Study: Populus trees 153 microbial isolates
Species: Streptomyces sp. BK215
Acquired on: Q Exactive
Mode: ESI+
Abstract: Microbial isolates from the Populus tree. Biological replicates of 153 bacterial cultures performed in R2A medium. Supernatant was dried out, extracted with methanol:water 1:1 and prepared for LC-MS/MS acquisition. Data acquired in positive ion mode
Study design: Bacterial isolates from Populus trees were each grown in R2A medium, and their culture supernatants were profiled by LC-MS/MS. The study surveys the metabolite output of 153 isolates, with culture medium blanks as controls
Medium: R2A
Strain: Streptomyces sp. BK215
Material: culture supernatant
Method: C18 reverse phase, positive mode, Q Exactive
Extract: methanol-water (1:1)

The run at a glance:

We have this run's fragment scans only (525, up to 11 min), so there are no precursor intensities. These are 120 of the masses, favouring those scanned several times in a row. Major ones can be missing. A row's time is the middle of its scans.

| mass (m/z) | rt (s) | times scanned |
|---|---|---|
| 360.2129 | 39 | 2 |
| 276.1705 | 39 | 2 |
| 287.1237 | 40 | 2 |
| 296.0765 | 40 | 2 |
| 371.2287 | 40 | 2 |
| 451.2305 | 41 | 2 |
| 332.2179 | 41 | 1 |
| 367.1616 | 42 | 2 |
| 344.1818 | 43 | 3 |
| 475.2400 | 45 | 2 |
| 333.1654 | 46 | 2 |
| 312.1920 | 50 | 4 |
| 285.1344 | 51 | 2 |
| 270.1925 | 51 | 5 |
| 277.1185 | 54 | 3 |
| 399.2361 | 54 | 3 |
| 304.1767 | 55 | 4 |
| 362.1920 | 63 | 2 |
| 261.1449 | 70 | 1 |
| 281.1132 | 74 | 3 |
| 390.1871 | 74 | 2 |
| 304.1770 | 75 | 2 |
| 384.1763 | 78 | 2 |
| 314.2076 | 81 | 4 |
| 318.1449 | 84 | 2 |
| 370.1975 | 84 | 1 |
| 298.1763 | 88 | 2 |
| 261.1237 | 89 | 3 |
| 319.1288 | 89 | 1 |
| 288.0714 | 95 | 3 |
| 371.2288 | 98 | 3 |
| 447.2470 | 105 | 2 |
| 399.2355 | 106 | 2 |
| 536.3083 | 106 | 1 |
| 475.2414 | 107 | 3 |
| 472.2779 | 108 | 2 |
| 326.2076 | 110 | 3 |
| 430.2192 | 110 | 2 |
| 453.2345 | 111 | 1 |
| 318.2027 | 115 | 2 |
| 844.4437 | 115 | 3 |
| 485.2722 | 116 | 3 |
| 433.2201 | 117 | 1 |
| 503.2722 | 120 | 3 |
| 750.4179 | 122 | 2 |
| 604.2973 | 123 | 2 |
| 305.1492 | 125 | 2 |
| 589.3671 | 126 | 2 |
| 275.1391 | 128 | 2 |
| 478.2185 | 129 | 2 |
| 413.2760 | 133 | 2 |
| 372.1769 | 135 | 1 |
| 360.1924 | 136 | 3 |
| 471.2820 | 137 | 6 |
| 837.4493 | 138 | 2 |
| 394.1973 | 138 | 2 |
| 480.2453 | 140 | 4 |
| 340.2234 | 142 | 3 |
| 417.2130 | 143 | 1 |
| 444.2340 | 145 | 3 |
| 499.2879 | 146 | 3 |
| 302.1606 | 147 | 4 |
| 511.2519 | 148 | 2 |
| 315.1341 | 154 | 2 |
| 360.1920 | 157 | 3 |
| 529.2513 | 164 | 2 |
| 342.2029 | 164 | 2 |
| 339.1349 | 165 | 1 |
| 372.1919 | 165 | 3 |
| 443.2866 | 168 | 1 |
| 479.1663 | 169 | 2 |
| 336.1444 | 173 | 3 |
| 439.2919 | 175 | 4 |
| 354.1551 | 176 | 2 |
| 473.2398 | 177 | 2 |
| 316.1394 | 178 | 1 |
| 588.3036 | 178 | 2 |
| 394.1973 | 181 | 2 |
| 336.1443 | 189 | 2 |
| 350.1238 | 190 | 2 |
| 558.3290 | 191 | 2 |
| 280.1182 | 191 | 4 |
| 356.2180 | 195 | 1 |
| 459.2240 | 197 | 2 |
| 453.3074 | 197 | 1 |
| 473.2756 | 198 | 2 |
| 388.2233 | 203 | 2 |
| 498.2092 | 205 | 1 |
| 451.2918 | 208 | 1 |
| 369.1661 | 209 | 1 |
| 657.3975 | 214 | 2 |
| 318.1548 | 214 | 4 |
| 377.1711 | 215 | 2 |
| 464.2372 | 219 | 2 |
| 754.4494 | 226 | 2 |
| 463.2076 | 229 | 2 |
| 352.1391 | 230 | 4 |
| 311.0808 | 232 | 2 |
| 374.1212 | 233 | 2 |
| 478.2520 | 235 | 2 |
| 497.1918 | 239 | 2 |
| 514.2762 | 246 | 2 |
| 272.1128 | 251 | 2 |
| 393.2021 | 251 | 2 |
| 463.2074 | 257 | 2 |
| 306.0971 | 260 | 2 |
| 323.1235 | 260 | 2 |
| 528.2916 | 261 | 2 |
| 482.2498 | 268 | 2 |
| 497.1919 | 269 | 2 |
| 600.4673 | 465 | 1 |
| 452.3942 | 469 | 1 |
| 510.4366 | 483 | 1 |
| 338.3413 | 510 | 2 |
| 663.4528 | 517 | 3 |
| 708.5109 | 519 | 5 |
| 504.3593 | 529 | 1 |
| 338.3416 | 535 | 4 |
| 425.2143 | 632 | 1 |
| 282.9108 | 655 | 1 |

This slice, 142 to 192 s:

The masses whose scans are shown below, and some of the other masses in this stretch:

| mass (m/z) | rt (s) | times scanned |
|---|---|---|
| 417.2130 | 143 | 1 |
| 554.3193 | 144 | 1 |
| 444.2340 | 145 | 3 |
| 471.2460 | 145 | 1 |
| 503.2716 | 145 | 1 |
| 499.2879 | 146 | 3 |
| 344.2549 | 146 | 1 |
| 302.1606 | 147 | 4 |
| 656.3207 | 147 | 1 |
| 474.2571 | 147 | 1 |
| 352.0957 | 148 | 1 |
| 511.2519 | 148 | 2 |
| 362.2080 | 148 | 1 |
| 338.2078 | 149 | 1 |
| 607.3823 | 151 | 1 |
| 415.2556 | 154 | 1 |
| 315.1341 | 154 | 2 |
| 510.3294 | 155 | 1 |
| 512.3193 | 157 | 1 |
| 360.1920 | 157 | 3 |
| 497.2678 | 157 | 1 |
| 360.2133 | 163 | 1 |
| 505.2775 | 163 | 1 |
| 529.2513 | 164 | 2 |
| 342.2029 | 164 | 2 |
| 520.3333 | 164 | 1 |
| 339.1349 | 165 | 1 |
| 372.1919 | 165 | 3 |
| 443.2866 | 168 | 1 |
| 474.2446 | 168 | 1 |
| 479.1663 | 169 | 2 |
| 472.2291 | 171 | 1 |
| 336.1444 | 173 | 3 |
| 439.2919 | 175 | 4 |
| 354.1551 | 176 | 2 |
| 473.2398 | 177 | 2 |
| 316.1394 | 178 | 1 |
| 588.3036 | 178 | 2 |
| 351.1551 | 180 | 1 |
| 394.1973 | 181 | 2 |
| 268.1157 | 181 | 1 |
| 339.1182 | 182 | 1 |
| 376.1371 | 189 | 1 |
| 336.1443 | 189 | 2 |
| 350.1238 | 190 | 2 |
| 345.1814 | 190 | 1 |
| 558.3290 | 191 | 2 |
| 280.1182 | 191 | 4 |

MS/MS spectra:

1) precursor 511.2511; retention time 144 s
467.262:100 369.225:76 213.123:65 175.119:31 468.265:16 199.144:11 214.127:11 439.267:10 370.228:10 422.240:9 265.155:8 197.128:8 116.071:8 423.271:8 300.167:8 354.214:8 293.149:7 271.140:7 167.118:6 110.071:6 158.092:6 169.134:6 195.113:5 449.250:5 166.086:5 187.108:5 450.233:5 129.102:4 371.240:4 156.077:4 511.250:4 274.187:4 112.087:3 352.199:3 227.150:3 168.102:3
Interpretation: Neutral losses: CO2 to 467.262. Small ions: 169.134 C9H17N2O+, 167.118 C9H15N2O+, 158.092 C6H12N3O2+, 116.071 C5H10NO2+, 110.071 C5H8N3+. Tentative formulas, best first: C22H35N6O8+ 0.19. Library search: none.

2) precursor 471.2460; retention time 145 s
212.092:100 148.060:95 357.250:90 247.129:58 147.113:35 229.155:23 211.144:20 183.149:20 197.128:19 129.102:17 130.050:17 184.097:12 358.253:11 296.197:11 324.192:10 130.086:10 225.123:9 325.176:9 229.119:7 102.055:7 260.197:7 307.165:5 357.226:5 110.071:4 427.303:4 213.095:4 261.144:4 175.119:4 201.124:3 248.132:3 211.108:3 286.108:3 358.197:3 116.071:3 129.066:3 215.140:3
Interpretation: Likely formula C21H34N4O8 ([M+H]+, ion C21H35N4O8+).
Annotated peaks: 357.250 C17H33N4O4+ (C4H2O4 lost); 325.176 C16H25N2O5+ (C5H10N2O3 lost); 324.192 C16H26N3O4+ (C5H9NO4 lost); 307.165 C16H23N2O4+ (C5H12N2O4 lost); 296.197 C15H26N3O3+ (C6H9NO5 lost); 260.197 C12H26N3O3+; 247.129 C10H19N2O5+; 229.155 C11H21N2O3+; 229.119 C10H17N2O4+; 225.123 C11H17N2O3+; 212.092 C10H14NO4+; 211.144 C11H19N2O2+; 197.128 C10H17N2O2+; 184.097 C9H14NO3+; 183.149 C10H19N2O+; 148.060 C5H10NO4+; 147.113 C6H15N2O2+; 130.086 C6H12NO2+; 130.050 C5H8NO3+; 110.071 C5H8N3+; 102.055 C4H8NO2+

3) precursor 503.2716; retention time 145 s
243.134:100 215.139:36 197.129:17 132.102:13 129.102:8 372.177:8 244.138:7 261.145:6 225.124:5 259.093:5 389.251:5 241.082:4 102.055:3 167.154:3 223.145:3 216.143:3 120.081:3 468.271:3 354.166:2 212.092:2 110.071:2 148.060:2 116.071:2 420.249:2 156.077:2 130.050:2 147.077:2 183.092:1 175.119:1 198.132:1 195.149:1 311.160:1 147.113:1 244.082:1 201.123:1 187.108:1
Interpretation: Tentatively CC(C)CC(N)C(=O)NC(CCC(=O)O)C(=O)NC(CCC(=O)O)C(=O)NC(CC(C)C)C(=O)O or a related isomer (C22H38N4O9, [M+H]+).
Possible structures for C22H38N4O9 [M+H]+ (probability): CC(C)CC(N)C(=O)NC(CCC(=O)O)C(=O)NC(CCC(=O)O)C(=O)NC(CC(C)C)C(=O)O 16%; not listed 84%
Annotated peaks: 372.177 C16H26N3O7+ (C6H13NO2 lost); 261.145 C11H21N2O5+; 259.093 C10H15N2O6+; 243.134 C11H19N2O4+; 241.082 C10H13N2O5+; 225.124 C11H17N2O3+; 215.139 C10H19N2O3+; 197.129 C10H17N2O2+; 132.102 C6H14NO2+

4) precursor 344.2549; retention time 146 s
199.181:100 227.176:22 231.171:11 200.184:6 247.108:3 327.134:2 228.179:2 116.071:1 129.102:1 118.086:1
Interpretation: Likely formula C17H33N3O4 ([M+H]+, ion C17H34N3O4+).
Possible structures for C17H33N3O4 [M+H]+ (probability): Leu-Leu-Val, CC(C)CC(N)C(=O)NC(CC(C)C)C(=O)NC(C(=O)O)C(C)C 5%; Ile-Ile-Val, CCC(C)C(N)C(=O)NC(C(=O)NC(C(=O)O)C(C)C)C(C)CC 5%; Ile-Leu-Val, CCC(C)C(N)C(=O)NC(CC(C)C)C(=O)NC(C(=O)O)C(C)C 4%; Leu-Ile-Val, CCC(C)C(NC(=O)C(N)CC(C)C)C(=O)NC(C(=O)O)C(C)C 3%; not listed 83%
Annotated peaks: 231.171 C11H23N2O3+ (C6H11NO lost); 227.176 C12H23N2O2+ (C5H11NO2 lost); 199.181 C11H23N2O+ (C6H11NO3 lost)

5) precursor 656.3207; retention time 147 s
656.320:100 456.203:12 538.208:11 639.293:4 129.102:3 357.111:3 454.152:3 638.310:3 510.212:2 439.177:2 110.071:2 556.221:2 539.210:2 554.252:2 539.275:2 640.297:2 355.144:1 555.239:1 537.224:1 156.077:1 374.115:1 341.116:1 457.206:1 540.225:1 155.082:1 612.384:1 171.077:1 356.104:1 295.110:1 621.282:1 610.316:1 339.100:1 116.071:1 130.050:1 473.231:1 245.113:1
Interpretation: Neutral losses: NH3 to 639.293, H2O to 638.310. Small ions: 171.077 C7H11N2O3+, 156.077 C6H10N3O2+, 155.082 C7H11N2O2+, 130.050 C5H8NO3+, 116.071 C5H10NO2+, 110.071 C5H8N3+. Tentative formulas, best first: C34H46N3O10+ 0.42; C35H42N7O6+ 0.16. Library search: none.

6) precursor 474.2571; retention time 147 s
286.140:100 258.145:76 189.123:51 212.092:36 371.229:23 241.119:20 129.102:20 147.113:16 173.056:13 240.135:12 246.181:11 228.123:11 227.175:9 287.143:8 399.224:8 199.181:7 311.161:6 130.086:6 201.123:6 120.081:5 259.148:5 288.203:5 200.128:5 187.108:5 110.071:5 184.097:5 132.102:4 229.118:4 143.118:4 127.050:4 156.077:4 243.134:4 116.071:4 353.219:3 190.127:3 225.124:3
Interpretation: Likely formula C20H35N5O8 ([M+H]+, ion C20H36N5O8+).
Annotated peaks: 399.224 C18H31N4O6+ (C2H5NO2 lost); 371.229 C17H31N4O5+ (C3H5NO3 lost); 311.161 C15H23N2O5+ (C5H13N3O3 lost); 288.203 C12H26N5O3+ (C8H10O5 lost); 286.140 C12H20N3O5+ (C8H16N2O3 lost); 258.145 C11H20N3O4+; 246.181 C11H24N3O3+; 241.119 C11H17N2O4+; 240.135 C11H18N3O3+; 229.118 C10H17N2O4+; 228.123 C11H18NO4+; 227.175 C12H23N2O2+; 212.092 C10H14NO4+; 201.123 C9H17N2O3+; 200.128 C10H18NO3+; 199.181 C11H23N2O+; 189.123 C8H17N2O3+; 187.108 C8H15N2O3+; 184.097 C9H14NO3+; 173.056 C6H9N2O4+; 147.113 C6H15N2O2+; 132.102 C6H14NO2+; 130.086 C6H12NO2+; 110.071 C5H8N3+

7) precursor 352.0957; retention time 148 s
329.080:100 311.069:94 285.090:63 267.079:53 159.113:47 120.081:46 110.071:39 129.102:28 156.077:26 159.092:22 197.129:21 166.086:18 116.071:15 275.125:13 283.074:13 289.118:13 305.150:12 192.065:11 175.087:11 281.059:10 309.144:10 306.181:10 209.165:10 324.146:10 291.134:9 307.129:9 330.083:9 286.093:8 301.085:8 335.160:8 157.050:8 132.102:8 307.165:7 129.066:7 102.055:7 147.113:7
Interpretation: Small ions: 159.092 C10H11N2+, 156.077 C6H10N3O2+, 147.113 C6H15N2O2+, 132.102 C6H14NO2+, 129.066 C5H9N2O2+, 116.071 C5H10NO2+, 110.071 C5H8N3+, 102.055 C4H8NO2+. No confident formula. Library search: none.

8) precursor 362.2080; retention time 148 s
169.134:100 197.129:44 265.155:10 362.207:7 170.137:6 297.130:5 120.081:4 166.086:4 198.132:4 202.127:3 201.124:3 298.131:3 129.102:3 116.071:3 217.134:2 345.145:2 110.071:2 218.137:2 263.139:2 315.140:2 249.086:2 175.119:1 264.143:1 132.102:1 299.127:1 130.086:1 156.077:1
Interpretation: Likely formula C19H27N3O4 ([M+H]+, ion C19H28N3O4+).
Possible structures for C19H27N3O4 [M+H]+ (probability): Pro-Val-Phe, CC(C)C(NC(=O)C1CCCN1)C(=O)NC(Cc1ccccc1)C(=O)O 47%; not listed 53%
Annotated peaks: 362.207 C19H28N3O4+ (precursor); 265.155 C14H21N2O3+ (C5H7NO lost); 197.129 C10H17N2O2+ (C9H11NO2 lost); 169.134 C9H17N2O+ (C10H11NO3 lost)

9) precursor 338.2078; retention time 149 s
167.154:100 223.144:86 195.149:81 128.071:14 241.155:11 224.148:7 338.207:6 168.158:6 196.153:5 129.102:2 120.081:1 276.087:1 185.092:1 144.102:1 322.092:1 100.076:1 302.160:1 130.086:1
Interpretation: Likely formula C17H27N3O4 ([M+H]+, ion C17H28N3O4+).
Annotated peaks: 338.207 C17H28N3O4+ (precursor); 241.155 C12H21N2O3+ (C5H7NO lost); 223.144 C12H19N2O2+ (C5H9NO2 lost); 195.149 C11H19N2O+ (C6H9NO3 lost); 167.154 C10H19N2+ (C7H9NO4 lost); 128.071 C6H10NO2+

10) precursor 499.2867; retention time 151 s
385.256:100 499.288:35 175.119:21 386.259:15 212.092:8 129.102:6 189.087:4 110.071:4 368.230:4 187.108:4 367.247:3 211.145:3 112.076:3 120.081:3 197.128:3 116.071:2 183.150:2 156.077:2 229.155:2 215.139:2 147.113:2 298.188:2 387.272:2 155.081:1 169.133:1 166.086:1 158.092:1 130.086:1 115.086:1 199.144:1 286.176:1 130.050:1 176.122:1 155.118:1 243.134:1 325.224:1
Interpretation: Tentative composition C22H39N6O7+.
Annotated peaks: 499.288 C22H39N6O7+ (precursor); 385.256 C17H33N6O4+ (C5H6O3 lost); 212.092 C10H14NO4+; 189.087 C7H13N2O4+; 175.119 C6H15N4O2+

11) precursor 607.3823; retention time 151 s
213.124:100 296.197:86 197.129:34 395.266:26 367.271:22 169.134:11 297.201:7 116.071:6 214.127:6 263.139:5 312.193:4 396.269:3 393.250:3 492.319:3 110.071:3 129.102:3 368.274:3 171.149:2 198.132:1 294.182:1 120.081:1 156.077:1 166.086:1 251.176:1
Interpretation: Tentatively CC(C)C(NC(=O)C1CCCN1)C(=O)NC(C(=O)NC(C(=O)N1CCCC1C(=O)N1CCCC1C(=O)O)C(C)C)C(C)C or a related isomer (C30H50N6O7, [M+H]+). Class: Polypeptides.
Annotated peaks: 395.266 C20H35N4O4+; 296.197 C15H26N3O3+; 263.139 C14H19N2O3+; 213.124 C10H17N2O3+; 197.129 C10H17N2O2+; 169.134 C9H17N2O+; 116.071 C5H10NO2+

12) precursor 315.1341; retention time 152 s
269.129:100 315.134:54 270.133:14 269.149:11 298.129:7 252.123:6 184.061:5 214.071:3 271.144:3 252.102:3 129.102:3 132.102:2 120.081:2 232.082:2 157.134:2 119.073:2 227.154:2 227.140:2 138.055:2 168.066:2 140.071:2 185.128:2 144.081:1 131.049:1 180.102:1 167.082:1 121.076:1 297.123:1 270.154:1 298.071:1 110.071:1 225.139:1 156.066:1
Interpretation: Likely formula C17H18N2O4 ([M+H]+, ion C17H19N2O4+). This scan alone may not settle the call.
Annotated peaks: 315.134 C17H19N2O4+ (precursor); 269.129 C16H17N2O2+ (CH2O2 lost); 184.061 C8H10NO4+ (C9H9N lost)

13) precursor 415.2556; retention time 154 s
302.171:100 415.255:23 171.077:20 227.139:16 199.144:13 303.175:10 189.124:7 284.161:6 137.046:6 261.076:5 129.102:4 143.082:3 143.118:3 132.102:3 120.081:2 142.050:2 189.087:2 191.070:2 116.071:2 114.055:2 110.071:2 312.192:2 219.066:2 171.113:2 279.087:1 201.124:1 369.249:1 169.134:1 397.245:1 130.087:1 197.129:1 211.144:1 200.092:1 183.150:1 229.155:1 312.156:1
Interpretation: Likely formula C19H34N4O6 ([M+H]+, ion C19H35N4O6+).
Annotated peaks: 415.255 C19H35N4O6+ (precursor); 302.171 C13H24N3O5+ (C6H11NO lost); 284.161 C13H22N3O4+ (C6H13NO2 lost); 227.139 C11H19N2O3+ (C8H16N2O3 lost); 199.144 C10H19N2O2+; 189.124 C8H17N2O3+; 171.077 C7H11N2O3+; 137.046 C5H5N4O+

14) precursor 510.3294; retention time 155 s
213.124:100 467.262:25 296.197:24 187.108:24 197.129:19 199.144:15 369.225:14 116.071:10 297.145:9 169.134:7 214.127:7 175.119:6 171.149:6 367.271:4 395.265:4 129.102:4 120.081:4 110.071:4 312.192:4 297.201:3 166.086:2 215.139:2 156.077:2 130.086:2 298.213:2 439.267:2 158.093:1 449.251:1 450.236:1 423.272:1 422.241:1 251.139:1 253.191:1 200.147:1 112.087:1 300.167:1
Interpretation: Tentatively CC(C)C(N)C(=O)NC(C(=O)NC(C(=O)N1CCCC1C(=O)N1CCCC1C(=O)O)C(C)C)C(C)C or a related isomer (C25H43N5O6, [M+H]+).
Possible structures for C25H43N5O6 [M+H]+ (probability): CC(C)C(N)C(=O)NC(C(=O)NC(C(=O)N1CCCC1C(=O)N1CCCC1C(=O)O)C(C)C)C(C)C 27%; not listed 73%
Annotated peaks: 395.265 C20H35N4O4+ (C5H9NO2 lost); 369.225 C18H31N3O5+•; 367.271 C19H35N4O3+ (C6H9NO3 lost); 297.145 C14H21N2O5+; 296.197 C15H26N3O3+; 213.124 C10H17N2O3+; 199.144 C10H19N2O2+; 197.129 C10H17N2O2+; 187.108 C8H15N2O3+; 175.119 C6H15N4O2+; 171.149 C9H19N2O+; 169.134 C9H17N2O+; 116.071 C5H10NO2+

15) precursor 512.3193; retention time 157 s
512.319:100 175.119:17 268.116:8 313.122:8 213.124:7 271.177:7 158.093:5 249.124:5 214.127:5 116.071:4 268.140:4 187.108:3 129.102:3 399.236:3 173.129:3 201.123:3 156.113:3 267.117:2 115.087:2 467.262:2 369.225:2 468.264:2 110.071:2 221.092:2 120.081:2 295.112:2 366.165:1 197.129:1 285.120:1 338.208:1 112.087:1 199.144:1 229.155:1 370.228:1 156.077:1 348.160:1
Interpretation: Likely formula C23H41N7O6 ([M+H]+, ion C23H42N7O6+).
Annotated peaks: 512.319 C23H42N7O6+ (precursor); 467.262 C21H35N6O6+ (C2H7N lost); 399.236 C17H31N6O5+ (C6H11NO lost); 369.225 C16H29N6O4+ (C7H13NO2 lost); 338.208 C17H28N3O4+ (C6H14N4O2 lost); 285.120 C11H17N4O5+; 271.177 C12H23N4O3+; 268.140 C11H18N5O3+; 268.116 C9H14N7O3+; 249.124 C13H17N2O3+; 229.155 C11H21N2O3+; 221.092 C11H13N2O3+; 213.124 C10H17N2O3+; 201.123 C9H17N2O3+; 199.144 C10H19N2O2+; 197.129 C10H17N2O2+; 187.108 C8H15N2O3+; 175.119 C6H15N4O2+; 173.129 C8H17N2O2+; 158.093 C6H12N3O2+; 156.113 C7H14N3O+; 156.077 C6H10N3O2+; 116.071 C5H10NO2+; 115.087 C5H11N2O+; 112.087 C5H10N3+; 110.071 C5H8N3+

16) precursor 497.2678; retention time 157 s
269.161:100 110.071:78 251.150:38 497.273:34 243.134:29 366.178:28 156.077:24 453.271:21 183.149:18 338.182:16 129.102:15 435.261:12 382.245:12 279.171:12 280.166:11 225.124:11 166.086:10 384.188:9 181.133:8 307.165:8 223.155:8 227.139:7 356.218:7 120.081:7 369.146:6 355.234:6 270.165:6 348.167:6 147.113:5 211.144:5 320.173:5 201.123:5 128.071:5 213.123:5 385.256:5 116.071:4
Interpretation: Small ions: 156.077 C6H10N3O2+, 147.113 C6H15N2O2+, 110.071 C5H8N3+. No confident formula. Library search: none.

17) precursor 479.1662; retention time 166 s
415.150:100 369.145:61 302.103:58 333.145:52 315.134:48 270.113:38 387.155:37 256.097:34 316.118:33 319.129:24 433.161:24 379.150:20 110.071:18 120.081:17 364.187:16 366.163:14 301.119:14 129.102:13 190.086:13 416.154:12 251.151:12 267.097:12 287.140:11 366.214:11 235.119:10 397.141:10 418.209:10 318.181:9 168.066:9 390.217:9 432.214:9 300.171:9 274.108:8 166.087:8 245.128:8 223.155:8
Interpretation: Likely formula C22H26N2O10 ([M+H]+, ion C22H27N2O10+).
Annotated peaks: 433.161 C21H25N2O8+ (CH2O2 lost); 415.150 C21H23N2O7+ (CH2O2 + H2O lost); 397.141 C21H21N2O6+; 387.155 C20H23N2O6+ (C2H4O4 lost); 379.150 C18H23N2O7+ (C4H4O3 lost); 369.145 C20H21N2O5+ (C2H6O5 lost); 333.145 C17H21N2O5+ (C5H6O5 lost); 319.129 C16H19N2O5+ (C6H8O5 lost); 316.118 C17H18NO5+ (C5H9NO5 lost); 315.134 C17H19N2O4+ (C5H8O6 lost); 302.103 C16H16NO5+ (C6H11NO5 lost); 301.119 C16H17N2O4+ (C6H10O6 lost); 287.140 C16H19N2O3+ (C6H8O7 lost); 274.108 C15H16NO4+; 270.113 C16H16NO3+; 267.097 C12H15N2O5+; 256.097 C15H14NO3+; 245.128 C14H17N2O2+; 190.086 C11H12NO2+; 168.066 C8H10NO3+; 166.087 C9H12NO2+

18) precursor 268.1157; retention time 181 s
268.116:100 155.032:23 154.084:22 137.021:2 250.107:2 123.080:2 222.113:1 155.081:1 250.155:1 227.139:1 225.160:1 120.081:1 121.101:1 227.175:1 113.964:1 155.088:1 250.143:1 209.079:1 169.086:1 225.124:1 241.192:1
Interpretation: Likely formula C11H19NO5 ([M+Na]+, ion C11H19NNaO5+).
Annotated peaks: 268.116 C11H19NNaO5+ (precursor); 155.032 C5H8NaO4+ (C6H11NO lost); 154.084 C6H13NNaO2+ (C5H6O3 lost); 137.021 C5H6NaO3+ (C6H13NO2 lost); 123.080 C8H11O+ (C3H8NNaO4 lost)

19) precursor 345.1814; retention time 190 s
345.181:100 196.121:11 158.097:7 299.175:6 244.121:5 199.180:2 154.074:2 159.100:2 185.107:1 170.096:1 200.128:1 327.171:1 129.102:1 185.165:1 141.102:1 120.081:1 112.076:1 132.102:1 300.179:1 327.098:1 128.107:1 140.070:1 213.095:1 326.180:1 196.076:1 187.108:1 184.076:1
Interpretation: Likely formula C19H24N2O4 ([M+H]+, ion C19H25N2O4+).
Annotated peaks: 345.181 C19H25N2O4+ (precursor); 327.171 C19H23N2O3+ (H2O lost); 299.175 C18H23N2O2+ (CH2O2 lost); 244.121 C14H16N2O2+•; 200.128 C10H18NO3+ (C9H7NO lost); 196.121 C10H16N2O2+•; 196.076 C13H10NO+ (C6H15NO3 lost); 187.108 C8H15N2O3+ (C11H10O lost); 185.107 C12H13N2+ (C7H12O4 lost); 184.076 C12H10NO+ (C7H15NO3 lost); 170.096 C12H12N+ (C7H13NO4 lost); 158.097 C11H12N+ (C8H13NO4 lost); 154.074 C7H10N2O2+•; 141.102 C7H13N2O+; 140.070 C7H10NO2+; 132.102 C6H14NO2+; 128.107 C7H14NO+; 112.076 C6H10NO+

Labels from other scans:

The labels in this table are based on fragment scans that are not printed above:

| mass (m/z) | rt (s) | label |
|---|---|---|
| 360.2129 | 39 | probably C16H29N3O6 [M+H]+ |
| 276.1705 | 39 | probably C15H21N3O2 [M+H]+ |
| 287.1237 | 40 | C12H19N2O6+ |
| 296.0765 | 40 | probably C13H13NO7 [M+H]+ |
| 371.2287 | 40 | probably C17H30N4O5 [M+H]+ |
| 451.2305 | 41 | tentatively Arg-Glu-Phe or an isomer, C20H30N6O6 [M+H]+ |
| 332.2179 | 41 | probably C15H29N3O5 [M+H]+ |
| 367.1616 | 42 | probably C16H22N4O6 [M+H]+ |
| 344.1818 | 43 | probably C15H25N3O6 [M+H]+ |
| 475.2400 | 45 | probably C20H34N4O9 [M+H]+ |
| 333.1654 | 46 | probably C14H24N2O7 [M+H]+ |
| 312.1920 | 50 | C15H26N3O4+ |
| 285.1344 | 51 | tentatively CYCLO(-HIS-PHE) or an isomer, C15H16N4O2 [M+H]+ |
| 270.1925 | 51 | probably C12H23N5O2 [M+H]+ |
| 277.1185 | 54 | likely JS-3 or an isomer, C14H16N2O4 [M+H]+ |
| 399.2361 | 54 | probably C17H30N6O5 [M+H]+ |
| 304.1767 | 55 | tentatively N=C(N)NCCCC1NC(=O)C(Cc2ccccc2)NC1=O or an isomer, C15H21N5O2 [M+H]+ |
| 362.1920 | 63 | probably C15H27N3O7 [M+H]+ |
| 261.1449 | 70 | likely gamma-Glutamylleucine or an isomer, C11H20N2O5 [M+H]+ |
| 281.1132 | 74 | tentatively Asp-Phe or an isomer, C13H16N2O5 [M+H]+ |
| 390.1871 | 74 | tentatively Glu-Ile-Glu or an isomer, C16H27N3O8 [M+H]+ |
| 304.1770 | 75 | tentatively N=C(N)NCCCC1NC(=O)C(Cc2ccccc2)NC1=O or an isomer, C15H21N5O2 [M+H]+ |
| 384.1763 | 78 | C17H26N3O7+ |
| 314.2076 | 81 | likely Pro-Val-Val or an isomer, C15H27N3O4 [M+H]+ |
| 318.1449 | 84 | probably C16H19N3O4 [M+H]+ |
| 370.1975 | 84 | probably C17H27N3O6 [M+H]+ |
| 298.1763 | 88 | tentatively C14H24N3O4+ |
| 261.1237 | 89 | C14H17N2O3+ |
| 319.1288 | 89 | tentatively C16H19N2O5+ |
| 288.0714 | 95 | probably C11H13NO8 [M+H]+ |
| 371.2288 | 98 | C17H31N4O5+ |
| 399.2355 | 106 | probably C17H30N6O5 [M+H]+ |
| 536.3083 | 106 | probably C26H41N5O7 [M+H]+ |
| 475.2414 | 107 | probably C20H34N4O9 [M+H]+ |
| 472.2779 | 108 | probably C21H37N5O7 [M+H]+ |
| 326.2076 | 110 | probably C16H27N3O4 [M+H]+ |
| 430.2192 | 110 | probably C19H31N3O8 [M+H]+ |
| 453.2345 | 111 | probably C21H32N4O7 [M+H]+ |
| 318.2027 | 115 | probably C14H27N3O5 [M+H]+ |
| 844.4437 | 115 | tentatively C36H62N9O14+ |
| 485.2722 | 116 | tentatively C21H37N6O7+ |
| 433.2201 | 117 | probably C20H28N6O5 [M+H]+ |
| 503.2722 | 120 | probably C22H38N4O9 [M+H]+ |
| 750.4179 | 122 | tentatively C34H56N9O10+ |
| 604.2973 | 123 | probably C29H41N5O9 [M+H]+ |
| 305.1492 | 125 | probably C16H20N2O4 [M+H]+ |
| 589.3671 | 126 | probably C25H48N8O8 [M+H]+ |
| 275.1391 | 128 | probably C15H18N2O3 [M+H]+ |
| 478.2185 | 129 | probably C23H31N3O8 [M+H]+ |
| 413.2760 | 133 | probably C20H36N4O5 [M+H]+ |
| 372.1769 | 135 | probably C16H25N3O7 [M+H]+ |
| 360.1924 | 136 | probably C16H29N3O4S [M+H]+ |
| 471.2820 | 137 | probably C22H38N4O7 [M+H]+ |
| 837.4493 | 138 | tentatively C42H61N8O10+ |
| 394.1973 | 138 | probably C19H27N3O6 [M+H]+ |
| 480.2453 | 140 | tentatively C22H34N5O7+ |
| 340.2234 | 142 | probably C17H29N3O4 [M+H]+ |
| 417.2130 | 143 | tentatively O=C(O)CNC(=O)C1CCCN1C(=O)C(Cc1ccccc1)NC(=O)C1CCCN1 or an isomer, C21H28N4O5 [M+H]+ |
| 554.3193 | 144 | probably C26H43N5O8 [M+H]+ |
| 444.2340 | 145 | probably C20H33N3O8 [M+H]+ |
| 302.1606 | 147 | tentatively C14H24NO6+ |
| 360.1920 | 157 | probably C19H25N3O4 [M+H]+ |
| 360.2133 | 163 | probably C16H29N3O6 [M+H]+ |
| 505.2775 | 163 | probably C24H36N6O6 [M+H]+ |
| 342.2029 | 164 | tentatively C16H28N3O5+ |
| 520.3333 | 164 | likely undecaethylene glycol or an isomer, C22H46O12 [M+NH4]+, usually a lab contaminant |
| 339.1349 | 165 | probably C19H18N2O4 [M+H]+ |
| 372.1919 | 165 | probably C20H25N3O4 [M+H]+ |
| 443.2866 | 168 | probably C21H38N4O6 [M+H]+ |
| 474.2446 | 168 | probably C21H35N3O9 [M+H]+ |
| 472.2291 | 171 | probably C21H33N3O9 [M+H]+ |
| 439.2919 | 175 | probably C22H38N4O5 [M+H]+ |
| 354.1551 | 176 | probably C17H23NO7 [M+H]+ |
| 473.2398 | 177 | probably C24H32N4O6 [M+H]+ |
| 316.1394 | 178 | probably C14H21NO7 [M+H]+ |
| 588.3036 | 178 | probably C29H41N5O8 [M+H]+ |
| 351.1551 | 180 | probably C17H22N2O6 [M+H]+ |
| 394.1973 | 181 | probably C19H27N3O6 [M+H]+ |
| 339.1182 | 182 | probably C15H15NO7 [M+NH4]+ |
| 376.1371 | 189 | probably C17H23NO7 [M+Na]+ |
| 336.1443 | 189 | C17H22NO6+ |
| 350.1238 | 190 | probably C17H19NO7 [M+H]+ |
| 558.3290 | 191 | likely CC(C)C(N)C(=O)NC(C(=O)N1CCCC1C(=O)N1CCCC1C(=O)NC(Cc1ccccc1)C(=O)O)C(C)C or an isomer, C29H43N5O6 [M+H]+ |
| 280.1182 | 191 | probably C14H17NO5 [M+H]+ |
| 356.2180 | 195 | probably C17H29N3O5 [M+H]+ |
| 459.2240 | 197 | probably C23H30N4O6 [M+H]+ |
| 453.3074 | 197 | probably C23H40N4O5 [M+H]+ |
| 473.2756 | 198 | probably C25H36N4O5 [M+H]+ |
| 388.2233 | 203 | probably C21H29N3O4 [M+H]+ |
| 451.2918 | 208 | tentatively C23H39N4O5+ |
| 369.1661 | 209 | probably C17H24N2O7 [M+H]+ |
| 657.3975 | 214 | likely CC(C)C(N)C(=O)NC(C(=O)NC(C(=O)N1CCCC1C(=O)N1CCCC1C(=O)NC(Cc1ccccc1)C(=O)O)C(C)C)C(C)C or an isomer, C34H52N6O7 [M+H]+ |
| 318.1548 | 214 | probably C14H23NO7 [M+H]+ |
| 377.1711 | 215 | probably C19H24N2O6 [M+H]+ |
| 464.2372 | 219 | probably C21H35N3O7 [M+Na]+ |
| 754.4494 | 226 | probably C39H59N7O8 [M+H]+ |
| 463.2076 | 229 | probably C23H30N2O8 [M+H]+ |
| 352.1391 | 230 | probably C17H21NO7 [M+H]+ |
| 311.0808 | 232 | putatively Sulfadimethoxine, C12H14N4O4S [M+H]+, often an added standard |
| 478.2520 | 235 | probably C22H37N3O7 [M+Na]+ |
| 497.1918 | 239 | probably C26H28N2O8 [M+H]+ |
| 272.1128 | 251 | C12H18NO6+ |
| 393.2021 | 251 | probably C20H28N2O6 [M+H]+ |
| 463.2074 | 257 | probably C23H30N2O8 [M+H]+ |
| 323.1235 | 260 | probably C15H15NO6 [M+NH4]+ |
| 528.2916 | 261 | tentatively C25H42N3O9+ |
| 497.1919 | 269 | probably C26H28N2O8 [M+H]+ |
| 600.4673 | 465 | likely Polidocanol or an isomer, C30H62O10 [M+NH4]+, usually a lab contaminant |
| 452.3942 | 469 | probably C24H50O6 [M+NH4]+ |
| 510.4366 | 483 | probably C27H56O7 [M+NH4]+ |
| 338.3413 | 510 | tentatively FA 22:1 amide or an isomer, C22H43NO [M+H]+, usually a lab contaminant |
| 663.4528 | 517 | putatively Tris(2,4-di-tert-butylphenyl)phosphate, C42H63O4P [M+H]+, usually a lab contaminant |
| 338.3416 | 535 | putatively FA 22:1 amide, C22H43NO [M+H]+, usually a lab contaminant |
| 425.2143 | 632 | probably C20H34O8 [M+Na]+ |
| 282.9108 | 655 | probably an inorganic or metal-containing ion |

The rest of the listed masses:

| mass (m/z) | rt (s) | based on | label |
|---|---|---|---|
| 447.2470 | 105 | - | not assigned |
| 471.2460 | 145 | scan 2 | probably C21H34N4O8 [M+H]+ |
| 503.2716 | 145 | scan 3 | tentatively CC(C)CC(N)C(=O)NC(CCC(=O)O)C(=O)NC(CCC(=O)O)C(=O)NC(CC(C)C)C(=O)O or an isomer, C22H38N4O9 [M+H]+ |
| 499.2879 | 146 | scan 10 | tentatively C22H39N6O7+ |
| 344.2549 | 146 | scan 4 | probably C17H33N3O4 [M+H]+ |
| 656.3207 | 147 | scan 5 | not assigned |
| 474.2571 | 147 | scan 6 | probably C20H35N5O8 [M+H]+ |
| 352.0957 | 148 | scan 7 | not assigned |
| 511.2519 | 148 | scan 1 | not assigned |
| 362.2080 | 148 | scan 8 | probably C19H27N3O4 [M+H]+ |
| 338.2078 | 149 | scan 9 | probably C17H27N3O4 [M+H]+ |
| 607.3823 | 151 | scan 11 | tentatively CC(C)C(NC(=O)C1CCCN1)C(=O)NC(C(=O)NC(C(=O)N1CCCC1C(=O)N1CCCC1C(=O)O)C(C)C)C(C)C or an isomer, C30H50N6O7 [M+H]+ |
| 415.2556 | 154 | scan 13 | probably C19H34N4O6 [M+H]+ |
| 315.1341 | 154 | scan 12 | probably C17H18N2O4 [M+H]+ |
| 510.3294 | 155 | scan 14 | tentatively CC(C)C(N)C(=O)NC(C(=O)NC(C(=O)N1CCCC1C(=O)N1CCCC1C(=O)O)C(C)C)C(C)C or an isomer, C25H43N5O6 [M+H]+ |
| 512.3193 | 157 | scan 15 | probably C23H41N7O6 [M+H]+ |
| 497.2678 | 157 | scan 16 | not assigned |
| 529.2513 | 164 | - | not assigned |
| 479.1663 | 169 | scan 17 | probably C22H26N2O10 [M+H]+ |
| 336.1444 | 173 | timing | probably [M+H-H2O]+ of the molecule that gives 354.1551 (C17H23NO7) |
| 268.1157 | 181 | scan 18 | probably C11H19NO5 [M+Na]+ |
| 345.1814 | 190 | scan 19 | probably C19H24N2O4 [M+H]+ |
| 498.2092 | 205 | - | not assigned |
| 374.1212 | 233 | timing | probably [M+Na]+ of the molecule that gives 352.1391 (C17H21NO7) |
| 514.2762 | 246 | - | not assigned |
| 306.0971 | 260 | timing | probably [M+H]+ of the molecule that gives 323.1235 (C15H15NO6) |
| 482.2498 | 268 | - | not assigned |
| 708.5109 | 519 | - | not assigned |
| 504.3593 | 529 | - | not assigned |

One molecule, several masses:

- At 176 s, 2 masses probably come from one molecule, C17H23NO7: 354.1551 [M+H]+ and 336.1444 [M+H-H2O]+.
- At 230 s, 2 masses probably come from one molecule, C17H21NO7: 352.1391 [M+H]+ and 374.1212 [M+Na]+.
- At 260 s, 2 masses probably come from one molecule, C15H15NO6: 323.1235 [M+NH4]+ and 306.0971 [M+H]+.